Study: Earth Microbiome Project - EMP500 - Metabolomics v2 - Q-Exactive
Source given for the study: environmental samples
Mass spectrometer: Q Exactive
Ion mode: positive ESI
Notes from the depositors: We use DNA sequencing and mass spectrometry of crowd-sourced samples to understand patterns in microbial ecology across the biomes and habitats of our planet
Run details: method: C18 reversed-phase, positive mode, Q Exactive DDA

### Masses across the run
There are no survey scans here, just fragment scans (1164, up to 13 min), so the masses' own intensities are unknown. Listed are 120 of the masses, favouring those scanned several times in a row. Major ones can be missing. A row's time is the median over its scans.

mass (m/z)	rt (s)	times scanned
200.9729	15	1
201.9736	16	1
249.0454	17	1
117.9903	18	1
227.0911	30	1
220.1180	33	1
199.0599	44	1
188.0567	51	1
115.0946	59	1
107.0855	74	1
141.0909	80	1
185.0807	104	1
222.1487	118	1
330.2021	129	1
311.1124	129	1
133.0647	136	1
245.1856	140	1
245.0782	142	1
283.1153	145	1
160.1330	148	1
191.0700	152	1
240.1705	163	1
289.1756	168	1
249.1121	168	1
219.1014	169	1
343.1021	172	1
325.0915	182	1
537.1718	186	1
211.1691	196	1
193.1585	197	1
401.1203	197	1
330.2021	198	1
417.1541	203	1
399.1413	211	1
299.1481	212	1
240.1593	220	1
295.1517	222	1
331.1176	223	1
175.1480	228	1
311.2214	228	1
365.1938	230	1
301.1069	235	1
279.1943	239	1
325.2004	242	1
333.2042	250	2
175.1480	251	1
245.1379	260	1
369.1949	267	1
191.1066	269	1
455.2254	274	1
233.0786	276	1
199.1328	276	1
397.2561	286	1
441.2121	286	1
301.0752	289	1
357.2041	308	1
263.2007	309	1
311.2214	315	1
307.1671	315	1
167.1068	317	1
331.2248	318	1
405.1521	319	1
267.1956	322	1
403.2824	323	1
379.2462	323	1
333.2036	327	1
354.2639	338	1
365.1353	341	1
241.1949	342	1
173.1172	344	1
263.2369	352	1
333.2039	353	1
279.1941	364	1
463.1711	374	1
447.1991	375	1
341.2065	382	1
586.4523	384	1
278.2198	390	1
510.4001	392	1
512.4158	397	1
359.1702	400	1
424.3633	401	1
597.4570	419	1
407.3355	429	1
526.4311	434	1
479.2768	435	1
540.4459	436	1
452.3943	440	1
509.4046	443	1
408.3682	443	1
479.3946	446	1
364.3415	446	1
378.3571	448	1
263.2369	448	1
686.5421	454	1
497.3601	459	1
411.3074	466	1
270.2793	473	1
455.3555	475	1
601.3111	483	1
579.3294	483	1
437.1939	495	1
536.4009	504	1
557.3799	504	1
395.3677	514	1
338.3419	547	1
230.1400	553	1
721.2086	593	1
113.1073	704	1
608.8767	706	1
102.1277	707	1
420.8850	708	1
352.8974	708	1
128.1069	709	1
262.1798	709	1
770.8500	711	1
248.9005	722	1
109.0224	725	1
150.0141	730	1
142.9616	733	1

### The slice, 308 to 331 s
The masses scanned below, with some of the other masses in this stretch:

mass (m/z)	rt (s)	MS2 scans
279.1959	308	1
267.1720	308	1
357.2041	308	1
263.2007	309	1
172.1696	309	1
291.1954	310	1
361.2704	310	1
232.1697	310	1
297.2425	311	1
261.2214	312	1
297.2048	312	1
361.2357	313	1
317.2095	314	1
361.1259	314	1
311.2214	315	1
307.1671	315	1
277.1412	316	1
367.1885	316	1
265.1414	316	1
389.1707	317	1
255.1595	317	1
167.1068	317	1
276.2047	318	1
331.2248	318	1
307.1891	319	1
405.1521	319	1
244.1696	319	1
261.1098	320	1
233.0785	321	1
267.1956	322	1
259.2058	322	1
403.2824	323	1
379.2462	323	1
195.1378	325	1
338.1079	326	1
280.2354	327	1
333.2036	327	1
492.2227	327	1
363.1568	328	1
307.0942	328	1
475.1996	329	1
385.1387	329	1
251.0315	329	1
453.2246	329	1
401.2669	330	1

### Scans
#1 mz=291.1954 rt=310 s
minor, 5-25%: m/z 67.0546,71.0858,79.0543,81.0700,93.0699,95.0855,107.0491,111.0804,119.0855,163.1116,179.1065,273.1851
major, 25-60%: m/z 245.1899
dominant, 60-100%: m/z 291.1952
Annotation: Level 3: related to FA 18:4, with +O -H2 (+13.9793 Da). That gives C18H26O3 ([M+H]+). The formula is firmer than the structure.

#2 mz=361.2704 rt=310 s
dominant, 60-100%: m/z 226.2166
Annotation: Tentative composition C18H37N2O5+. Estimated probability 0.65.
Possible structures for C18H36N2O5 [M+H]+ (probability):
- CCCCCCCCCCCC(=O)NCCN(CC(=O)O)C(O)CO, p=40%
- not listed, p=60%

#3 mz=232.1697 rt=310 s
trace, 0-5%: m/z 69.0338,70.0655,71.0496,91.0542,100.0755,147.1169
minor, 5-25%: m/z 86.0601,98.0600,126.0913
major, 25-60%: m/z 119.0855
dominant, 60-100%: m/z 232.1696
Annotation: Composition C15H22NO+; not identified further. Estimated probability 1.00.

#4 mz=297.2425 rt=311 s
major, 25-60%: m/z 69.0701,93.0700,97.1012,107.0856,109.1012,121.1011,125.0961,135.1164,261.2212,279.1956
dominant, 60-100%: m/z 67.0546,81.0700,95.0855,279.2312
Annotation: Mass differences fit H2O to 279.2312, 2 H2O to 261.2212. A weak lead: FA 18:1;O2, C18H34O4, [M+H-H2O]+. Estimated probability 0.54.

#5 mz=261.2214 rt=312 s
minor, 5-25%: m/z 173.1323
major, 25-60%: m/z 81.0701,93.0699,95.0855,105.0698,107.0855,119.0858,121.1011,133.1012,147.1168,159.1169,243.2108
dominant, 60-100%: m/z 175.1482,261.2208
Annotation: Composition C18H29O+; not identified further. Estimated probability 1.00.

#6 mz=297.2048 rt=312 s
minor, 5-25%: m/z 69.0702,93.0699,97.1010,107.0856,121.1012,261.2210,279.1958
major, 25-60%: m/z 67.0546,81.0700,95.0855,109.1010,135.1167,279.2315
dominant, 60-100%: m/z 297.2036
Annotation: Fragments with one fitting formula: 135.1167 C10H15+, 109.1010 C8H13+, 95.0855 C7H11+, 81.0700 C6H9+, 67.0546 C5H7+. No confident formula. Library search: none.

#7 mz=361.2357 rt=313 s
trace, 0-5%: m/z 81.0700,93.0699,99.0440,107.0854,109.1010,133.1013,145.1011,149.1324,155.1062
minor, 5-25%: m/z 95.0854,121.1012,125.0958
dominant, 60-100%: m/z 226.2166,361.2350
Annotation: Composition C22H33O4+; not identified further. A better scan would help confirm this.

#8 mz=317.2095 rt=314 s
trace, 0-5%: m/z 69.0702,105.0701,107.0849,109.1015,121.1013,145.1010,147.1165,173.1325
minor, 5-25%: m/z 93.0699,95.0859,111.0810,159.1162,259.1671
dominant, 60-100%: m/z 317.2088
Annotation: Fragments with one fitting formula: 159.1162 C12H15+, 121.1013 C9H13+, 111.0810 C7H11O+, 95.0859 C7H11+, 93.0699 C7H9+. Tentative formulas, best first: C18H30NaO3+, score 0.15. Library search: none.

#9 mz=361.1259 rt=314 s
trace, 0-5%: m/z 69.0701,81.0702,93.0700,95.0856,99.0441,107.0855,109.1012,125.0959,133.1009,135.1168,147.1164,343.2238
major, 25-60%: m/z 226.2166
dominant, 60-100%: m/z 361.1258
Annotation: Fragments with one fitting formula: 147.1164 C11H15+, 125.0959 C8H13O+, 109.1012 C8H13+, 95.0856 C7H11+, 69.0701 C5H9+. No confident formula. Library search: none.

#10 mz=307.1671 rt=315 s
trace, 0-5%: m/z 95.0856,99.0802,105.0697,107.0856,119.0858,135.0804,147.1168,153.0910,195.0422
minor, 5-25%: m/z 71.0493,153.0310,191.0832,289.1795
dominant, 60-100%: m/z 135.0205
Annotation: Fragments with one fitting formula: 71.0493 C4H7O+. Tentative formulas, best first: C14H28O5P+, score 0.13. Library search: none.

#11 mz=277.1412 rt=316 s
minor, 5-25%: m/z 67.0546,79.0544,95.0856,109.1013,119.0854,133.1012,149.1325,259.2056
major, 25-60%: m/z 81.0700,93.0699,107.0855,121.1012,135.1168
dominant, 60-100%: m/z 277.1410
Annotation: C14H22NaO4+; most likely C14H22O4 as [M+Na]+. No structure assigned. Estimated probability 0.88.

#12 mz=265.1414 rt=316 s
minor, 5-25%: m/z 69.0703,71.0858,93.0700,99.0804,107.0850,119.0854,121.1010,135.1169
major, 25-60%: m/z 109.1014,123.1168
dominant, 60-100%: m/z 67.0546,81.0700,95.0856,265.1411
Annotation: C13H22NaO4+; most likely C13H22O4 as [M+Na]+. No structure assigned. Estimated probability 0.74.

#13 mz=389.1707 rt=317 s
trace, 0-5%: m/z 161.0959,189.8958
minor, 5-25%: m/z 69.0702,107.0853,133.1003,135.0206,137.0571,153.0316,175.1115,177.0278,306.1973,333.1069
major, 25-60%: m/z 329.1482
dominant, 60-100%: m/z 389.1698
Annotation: Fragments with one fitting formula: 107.0853 C8H11+, 69.0702 C5H9+. No confident formula. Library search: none.

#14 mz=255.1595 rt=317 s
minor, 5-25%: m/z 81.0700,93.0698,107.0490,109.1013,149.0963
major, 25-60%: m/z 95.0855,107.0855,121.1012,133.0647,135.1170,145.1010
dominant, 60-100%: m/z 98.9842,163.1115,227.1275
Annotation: Elutes with scan 11, and the two masses fit one molecule, C14H22O4, as [M+Na]+ there and [M+H]+ here. The ion is then C14H23O4+.

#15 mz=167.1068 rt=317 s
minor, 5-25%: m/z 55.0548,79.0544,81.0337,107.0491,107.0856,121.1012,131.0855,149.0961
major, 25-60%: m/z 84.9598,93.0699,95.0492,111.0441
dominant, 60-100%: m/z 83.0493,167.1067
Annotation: Mass differences fit H2O to 149.0961, 2 H2O to 131.0855, CH2O2 to 121.1012, C4H8 to 111.0441. C10H15O2+; most likely C10H14O2 as [M+H]+. No structure assigned. Estimated probability 0.84.

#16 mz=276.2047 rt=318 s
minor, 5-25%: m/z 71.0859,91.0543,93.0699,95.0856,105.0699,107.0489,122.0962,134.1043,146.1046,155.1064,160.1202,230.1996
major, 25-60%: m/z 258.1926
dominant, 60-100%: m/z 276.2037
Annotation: Mass differences fit CH2O2 to 230.1996. Tentative composition C18H27O2+. What was isolated is the M+1 isotope of that ion. Estimated probability 0.85.

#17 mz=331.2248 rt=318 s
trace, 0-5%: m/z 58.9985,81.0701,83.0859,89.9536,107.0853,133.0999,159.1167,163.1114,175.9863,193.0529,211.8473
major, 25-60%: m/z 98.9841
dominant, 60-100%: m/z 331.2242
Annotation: Tentative composition C19H32NaO3+. This ion alone may not settle the call. Estimated probability 0.90.

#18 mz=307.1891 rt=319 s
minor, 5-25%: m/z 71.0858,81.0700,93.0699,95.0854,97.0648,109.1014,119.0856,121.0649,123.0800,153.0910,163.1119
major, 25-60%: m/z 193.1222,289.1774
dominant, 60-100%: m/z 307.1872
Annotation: Mass differences fit H2O to 289.1774. Fragments with one fitting formula: 97.0648 C6H9O+, 95.0854 C7H11+, 93.0699 C7H9+, 81.0700 C6H9+, 71.0858 C5H11+. Tentative formulas, best first: C16H28NaO4+, score 0.09. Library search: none.

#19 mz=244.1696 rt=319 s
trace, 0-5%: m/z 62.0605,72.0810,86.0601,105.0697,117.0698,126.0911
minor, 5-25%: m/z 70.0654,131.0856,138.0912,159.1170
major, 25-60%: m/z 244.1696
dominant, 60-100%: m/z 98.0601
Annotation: Tentative composition C16H22NO+. Estimated probability 0.88.

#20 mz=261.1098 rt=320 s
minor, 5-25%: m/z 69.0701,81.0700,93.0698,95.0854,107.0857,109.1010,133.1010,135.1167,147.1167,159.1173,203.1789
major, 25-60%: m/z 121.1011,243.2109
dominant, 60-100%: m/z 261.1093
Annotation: C13H18NaO4+; most likely C13H18O4 as [M+Na]+. No structure assigned. Estimated probability 0.75.

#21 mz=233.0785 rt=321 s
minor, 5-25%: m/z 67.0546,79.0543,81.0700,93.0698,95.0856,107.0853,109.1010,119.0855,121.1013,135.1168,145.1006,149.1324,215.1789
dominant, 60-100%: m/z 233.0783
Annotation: C11H14NaO4+; most likely C11H14O4 as [M+Na]+. No structure assigned. Estimated probability 0.92.

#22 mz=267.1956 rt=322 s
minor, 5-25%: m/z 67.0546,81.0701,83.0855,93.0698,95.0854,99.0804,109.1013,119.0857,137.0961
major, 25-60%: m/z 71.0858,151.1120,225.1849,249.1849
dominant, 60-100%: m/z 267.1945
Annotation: Level 3: related to FA 18:3;O, with -C2H4 (-28.0313 Da). That gives C16H26O3 ([M+H]+). The formula is firmer than the structure.

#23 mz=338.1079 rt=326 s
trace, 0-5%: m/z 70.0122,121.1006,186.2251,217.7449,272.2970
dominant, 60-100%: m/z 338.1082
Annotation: Tentative composition C18H18NaO5+. What was isolated is the M+1 isotope of that ion.

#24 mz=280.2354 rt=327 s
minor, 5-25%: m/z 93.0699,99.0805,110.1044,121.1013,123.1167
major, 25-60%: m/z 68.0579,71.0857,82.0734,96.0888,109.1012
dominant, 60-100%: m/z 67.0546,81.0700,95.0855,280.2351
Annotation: Composition C18H31O2+; not identified further. Estimated probability 0.98. Likely class: Fatty Acyls. What was isolated is the M+1 isotope of that ion.

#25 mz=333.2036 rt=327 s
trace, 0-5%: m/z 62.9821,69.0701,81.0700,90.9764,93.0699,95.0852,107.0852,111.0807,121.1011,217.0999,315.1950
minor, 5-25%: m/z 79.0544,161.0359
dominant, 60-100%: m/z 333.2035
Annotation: Fragments with one fitting formula: 121.1011 C9H13+, 95.0852 C7H11+, 93.0699 C7H9+, 81.0700 C6H9+, 79.0544 C6H7+. Tentative formulas, best first: C18H30NaO4+, score 0.37. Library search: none.

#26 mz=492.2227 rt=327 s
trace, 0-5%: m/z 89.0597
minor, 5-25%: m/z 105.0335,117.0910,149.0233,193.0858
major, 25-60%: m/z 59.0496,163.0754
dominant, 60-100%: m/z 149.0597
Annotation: C25H34NO9+; most likely C25H30O9 as [M+NH4]+. No structure assigned. Estimated probability 0.99. Likely class: Benzene and substituted derivatives.

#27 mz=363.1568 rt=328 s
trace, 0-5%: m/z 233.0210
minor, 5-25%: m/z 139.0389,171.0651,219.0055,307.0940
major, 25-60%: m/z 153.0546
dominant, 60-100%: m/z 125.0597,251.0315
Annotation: C16H28O7P+; most likely C16H27O7P as [M+H]+. No structure assigned. Estimated probability 0.76. Likely class: Organic phosphoric acids and derivatives.

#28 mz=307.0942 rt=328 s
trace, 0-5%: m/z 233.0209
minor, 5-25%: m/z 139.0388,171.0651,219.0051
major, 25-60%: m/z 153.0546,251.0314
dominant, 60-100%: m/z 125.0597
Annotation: Mass differences fit C4H8 to 251.0314. C17H16NaO4+; most likely C17H16O4 as [M+Na]+. No structure assigned. A better scan would help confirm this. Estimated probability 0.70.

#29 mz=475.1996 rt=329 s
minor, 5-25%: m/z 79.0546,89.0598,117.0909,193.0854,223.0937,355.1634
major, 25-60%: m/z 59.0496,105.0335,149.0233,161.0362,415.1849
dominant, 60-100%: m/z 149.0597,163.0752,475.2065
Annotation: Fragments with one fitting formula: 117.0909 C6H13O2+, 89.0598 C4H9O2+, 79.0546 C6H7+, 59.0496 C3H7O+. Tentative formulas, best first: C20H38NaO7P2+, score 0.24. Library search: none.

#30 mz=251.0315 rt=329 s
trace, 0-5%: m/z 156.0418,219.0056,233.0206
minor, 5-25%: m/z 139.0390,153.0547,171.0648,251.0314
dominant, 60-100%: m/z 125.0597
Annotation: C8H12O7P+; most likely C8H11O7P as [M+H]+. No structure assigned. Estimated probability 0.99. Likely class: Organic phosphoric acids and derivatives.

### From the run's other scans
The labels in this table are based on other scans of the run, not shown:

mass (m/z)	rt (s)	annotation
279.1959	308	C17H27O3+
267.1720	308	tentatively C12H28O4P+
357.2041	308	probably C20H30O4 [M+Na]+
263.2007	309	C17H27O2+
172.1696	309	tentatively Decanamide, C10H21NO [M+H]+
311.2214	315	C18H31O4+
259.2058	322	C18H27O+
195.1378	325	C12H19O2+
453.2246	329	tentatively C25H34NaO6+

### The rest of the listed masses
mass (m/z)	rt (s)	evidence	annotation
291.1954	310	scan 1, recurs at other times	probably C18H26O3 [M+H]+ (perhaps background, or a peak's tail)
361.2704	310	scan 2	tentatively C18H37N2O5+
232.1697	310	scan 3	C15H22NO+
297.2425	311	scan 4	tentatively FA 18:1;O2, C18H34O4 [M+H-H2O]+
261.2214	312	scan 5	C18H29O+
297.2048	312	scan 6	unlabelled
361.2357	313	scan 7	probably C22H33O4+
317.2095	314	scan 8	unlabelled
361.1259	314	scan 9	unlabelled
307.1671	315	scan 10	unlabelled
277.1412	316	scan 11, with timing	probably [M+Na]+ of the molecule that gives 255.1595 (C14H22O4)
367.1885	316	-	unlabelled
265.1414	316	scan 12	probably C13H22O4 [M+Na]+
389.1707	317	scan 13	unlabelled
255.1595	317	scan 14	probably C14H22O4 [M+H]+
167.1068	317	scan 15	probably C10H14O2 [M+H]+
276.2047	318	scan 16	perhaps an isotope peak of C18H27O2+
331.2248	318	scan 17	tentatively C19H32NaO3+
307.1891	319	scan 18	unlabelled
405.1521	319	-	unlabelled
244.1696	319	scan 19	tentatively C16H22NO+
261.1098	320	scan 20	probably C13H18O4 [M+Na]+
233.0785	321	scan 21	probably C11H14O4 [M+Na]+
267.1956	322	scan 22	probably C16H26O3 [M+H]+
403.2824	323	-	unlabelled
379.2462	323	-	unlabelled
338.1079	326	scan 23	perhaps an isotope peak of C18H18NaO5+
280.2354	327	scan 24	perhaps an isotope peak of C18H31O2+
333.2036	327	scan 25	unlabelled
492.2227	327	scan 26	probably C25H30O9 [M+NH4]+
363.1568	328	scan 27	probably C16H27O7P [M+H]+
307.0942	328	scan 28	probably C17H16O4 [M+Na]+
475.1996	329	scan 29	unlabelled
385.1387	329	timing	probably [M+Na]+ of the molecule that gives 363.1568 (C16H27O7P)
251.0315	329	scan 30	probably C8H11O7P [M+H]+
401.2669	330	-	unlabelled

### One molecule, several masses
- At 317 s, 2 masses probably come from one molecule, C14H22O4: 255.1595 [M+H]+ and 277.1412 [M+Na]+.
- At 328 s, 2 masses probably come from one molecule, C16H27O7P: 363.1568 [M+H]+ and 385.1387 [M+Na]+.